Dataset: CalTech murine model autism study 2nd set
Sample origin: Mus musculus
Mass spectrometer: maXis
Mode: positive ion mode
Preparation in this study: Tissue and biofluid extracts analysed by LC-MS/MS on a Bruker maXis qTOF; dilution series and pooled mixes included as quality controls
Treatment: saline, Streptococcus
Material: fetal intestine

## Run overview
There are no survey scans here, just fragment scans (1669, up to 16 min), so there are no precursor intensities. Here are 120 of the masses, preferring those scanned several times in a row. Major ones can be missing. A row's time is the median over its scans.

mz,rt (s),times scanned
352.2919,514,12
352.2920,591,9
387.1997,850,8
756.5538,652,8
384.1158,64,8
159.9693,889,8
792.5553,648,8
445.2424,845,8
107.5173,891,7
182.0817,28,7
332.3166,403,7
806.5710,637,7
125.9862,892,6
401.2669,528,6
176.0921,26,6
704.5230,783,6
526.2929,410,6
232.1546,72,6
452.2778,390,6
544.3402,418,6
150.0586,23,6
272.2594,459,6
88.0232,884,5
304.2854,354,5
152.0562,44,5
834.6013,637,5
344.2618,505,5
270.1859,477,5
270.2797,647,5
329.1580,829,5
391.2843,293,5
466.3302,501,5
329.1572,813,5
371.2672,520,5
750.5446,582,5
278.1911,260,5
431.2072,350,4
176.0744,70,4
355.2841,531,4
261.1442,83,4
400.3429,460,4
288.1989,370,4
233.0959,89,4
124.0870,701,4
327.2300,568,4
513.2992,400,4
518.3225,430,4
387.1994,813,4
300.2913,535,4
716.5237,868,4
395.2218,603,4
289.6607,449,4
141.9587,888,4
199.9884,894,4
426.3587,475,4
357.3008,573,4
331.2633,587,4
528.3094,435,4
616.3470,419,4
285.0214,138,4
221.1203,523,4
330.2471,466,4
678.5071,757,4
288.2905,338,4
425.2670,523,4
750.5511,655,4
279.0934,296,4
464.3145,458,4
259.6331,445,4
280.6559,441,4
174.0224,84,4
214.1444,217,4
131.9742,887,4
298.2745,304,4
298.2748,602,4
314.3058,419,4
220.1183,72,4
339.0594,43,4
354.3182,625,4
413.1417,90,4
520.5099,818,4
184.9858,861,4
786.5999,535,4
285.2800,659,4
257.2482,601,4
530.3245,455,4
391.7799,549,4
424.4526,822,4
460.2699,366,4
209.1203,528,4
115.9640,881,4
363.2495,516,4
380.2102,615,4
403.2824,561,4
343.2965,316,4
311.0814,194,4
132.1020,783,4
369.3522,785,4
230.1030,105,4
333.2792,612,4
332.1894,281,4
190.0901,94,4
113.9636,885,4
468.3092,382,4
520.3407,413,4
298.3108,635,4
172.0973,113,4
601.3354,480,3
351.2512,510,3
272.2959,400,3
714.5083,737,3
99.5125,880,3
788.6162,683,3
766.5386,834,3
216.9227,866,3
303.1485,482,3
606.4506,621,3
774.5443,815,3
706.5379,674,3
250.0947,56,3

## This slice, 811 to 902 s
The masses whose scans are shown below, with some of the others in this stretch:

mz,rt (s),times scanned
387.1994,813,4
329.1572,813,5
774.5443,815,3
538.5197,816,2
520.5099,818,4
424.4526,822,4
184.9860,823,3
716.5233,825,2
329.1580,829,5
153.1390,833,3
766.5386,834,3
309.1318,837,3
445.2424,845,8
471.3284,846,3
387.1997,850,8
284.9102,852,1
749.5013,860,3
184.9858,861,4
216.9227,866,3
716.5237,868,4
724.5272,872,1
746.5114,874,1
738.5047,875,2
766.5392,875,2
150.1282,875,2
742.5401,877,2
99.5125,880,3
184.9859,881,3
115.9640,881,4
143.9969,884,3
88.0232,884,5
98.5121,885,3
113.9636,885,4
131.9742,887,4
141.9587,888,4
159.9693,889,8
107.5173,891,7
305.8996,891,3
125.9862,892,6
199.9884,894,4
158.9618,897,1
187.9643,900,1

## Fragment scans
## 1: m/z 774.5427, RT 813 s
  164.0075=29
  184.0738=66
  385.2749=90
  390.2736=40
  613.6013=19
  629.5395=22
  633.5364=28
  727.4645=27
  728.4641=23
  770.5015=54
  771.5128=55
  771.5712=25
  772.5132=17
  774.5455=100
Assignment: Best ion formula, uncertain: C45H77NO7P+.

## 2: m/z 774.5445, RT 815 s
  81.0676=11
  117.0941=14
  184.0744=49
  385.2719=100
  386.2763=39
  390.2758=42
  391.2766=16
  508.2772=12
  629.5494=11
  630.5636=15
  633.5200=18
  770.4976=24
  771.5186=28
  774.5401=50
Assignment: The ion is C45H77NO7P+. Estimated probability 0.99. Likely class: Glycerophospholipids.
Peak assignments:
- 184.0744: C5H15NO4P+
- 385.2719: C18H42O6P+
- 390.2758: C20H41NO4P+
- 629.5494: C41H73O4+
- 630.5636: C44H72NO+
- 774.5401: precursor

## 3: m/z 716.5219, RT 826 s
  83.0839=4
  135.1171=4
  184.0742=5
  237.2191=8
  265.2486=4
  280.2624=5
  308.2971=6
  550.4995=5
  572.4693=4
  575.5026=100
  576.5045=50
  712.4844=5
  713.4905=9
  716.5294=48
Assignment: The ion is C39H75NO8P+. Estimated probability 0.96. Likely class: Glycerophospholipids. A better scan would help confirm this.
Peak assignments:
- 184.0742: C5H15NO4P+
- 550.4995: C38H64NO+
- 575.5026: C37H67O4+
- 716.5294: precursor

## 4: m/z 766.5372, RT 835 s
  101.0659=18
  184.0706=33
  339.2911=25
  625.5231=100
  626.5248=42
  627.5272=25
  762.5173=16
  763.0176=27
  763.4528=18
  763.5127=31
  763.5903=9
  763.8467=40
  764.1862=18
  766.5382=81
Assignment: Best ion formula, uncertain: C43H77NO8P+.

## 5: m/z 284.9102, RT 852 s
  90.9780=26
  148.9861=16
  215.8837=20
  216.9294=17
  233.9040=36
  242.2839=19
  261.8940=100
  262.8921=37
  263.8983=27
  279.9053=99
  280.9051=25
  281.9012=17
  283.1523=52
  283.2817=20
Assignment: Reads as inorganic or metal-containing ion. Estimated probability 0.65.

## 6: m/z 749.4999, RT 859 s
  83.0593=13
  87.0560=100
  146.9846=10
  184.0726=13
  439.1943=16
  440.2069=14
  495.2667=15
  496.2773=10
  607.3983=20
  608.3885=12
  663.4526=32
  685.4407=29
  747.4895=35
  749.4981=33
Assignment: Fragments with one fitting formula: 87.0560 C3H7N2O+.

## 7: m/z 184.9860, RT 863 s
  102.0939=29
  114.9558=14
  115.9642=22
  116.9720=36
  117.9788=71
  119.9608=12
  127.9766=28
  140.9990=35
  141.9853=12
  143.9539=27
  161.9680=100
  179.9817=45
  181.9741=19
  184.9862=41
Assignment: Reads as inorganic or metal-containing ion. Estimated probability 0.80.

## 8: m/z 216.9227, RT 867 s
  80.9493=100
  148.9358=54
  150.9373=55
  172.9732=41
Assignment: Reads as inorganic or metal-containing ion. Estimated probability 0.65.

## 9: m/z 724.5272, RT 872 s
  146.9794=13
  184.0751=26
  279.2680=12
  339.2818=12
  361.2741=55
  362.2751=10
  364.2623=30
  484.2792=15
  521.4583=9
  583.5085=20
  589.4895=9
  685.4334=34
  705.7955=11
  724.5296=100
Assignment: The ion is C41H75NO7P+.

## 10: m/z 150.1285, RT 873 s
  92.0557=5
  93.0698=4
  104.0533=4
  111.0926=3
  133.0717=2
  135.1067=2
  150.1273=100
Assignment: Best ion formula, uncertain: C10H16N+. A better scan would help confirm this.

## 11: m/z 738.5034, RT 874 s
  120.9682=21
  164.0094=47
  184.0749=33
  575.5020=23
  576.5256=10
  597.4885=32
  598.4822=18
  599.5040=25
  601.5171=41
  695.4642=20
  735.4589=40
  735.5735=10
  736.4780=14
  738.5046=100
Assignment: Best ion formula, uncertain: C39H74NNaO8P+. A better scan would help confirm this. Estimated probability 0.70.
Peak assignments:
- 120.9682: C2H2O4P+
- 164.0094: C2H8NNaO4P+
- 601.5171: C37H70NaO4+
- 695.4642: C37H69NaO8P+ loss of C2H5N
- 738.5046: precursor

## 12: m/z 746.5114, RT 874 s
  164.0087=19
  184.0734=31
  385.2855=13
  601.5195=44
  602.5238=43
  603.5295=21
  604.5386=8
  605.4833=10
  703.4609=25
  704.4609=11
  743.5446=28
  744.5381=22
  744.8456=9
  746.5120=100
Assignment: Likely the lipid PE O-36:5 (C41H74NO7P, [M+Na]+). This ion alone may not settle the call. Estimated probability 0.71.
Peak assignments:
- 164.0087: C2H8NNaO4P+
- 385.2855: C20H43NaO3P+
- 704.4609: C38H68NNaO7P+ loss of C3H6
- 746.5120: precursor

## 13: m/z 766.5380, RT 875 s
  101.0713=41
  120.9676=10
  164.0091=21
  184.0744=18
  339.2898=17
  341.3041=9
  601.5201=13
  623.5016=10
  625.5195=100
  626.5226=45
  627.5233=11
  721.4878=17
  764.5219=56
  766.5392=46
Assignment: The ion is C43H77NO8P+.

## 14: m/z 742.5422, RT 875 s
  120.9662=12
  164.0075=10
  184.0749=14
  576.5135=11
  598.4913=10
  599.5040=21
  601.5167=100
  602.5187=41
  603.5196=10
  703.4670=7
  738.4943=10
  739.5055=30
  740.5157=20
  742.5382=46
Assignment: The ion is C41H77NO8P+. A better scan would help confirm this.

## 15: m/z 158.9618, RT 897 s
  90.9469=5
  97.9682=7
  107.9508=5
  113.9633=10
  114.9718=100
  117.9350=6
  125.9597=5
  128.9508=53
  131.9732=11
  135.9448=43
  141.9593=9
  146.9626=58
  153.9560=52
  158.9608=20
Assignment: Reads as salt cluster ion. Estimated probability 0.80.

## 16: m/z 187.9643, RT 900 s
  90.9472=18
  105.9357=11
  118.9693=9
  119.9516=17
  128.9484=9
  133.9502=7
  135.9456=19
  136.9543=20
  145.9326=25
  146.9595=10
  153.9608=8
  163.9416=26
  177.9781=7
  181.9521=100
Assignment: Reads as inorganic or metal-containing ion. Estimated probability 0.65.

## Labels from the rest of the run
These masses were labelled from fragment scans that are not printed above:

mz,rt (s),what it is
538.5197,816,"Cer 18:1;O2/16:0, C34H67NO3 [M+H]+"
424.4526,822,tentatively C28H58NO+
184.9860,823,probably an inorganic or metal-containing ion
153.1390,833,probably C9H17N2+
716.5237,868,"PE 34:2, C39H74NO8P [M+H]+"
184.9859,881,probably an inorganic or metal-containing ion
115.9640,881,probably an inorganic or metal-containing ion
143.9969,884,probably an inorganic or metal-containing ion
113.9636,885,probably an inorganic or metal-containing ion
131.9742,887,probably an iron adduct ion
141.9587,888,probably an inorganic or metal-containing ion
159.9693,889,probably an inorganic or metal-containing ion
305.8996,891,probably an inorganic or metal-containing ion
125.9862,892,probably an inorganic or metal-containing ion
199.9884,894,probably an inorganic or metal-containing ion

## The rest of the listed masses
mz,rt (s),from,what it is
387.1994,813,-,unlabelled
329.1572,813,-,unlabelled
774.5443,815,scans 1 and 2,tentatively C45H77NO7P+
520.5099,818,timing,probably [M+H-H2O]+ of the molecule that gives 538.5197 (Cer 18:1;O2/16:0)
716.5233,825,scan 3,probably C39H75NO8P+
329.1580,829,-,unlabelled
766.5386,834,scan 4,tentatively C43H77NO8P+
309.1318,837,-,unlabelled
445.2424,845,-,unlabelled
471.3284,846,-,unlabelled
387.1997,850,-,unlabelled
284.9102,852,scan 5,probably an inorganic or metal-containing ion
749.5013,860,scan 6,unlabelled
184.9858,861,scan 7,probably an inorganic or metal-containing ion
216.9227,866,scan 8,probably an inorganic or metal-containing ion
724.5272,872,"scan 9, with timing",probably [M+H]+ of the molecule that gives 746.5114 (likely PE O-36:5)
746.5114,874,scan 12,"likely PE O-36:5, C41H74NO7P [M+Na]+"
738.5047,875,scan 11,tentatively C39H74NNaO8P+
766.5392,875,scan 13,probably C43H77NO8P+
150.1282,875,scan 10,tentatively C10H16N+
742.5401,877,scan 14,probably C41H77NO8P+
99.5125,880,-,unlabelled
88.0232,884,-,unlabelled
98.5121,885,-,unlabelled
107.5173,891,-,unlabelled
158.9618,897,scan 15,probably a salt cluster ion
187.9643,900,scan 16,probably an inorganic or metal-containing ion

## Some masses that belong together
- At 816 s, 2 masses probably come from one molecule, Cer 18:1;O2/16:0 (C34H67NO3): 538.5197 [M+H]+ and 520.5099 [M+H-H2O]+.
- At 874 s, 2 masses probably come from one molecule, likely PE O-36:5 (C41H74NO7P): 746.5114 [M+Na]+ and 724.5272 [M+H]+.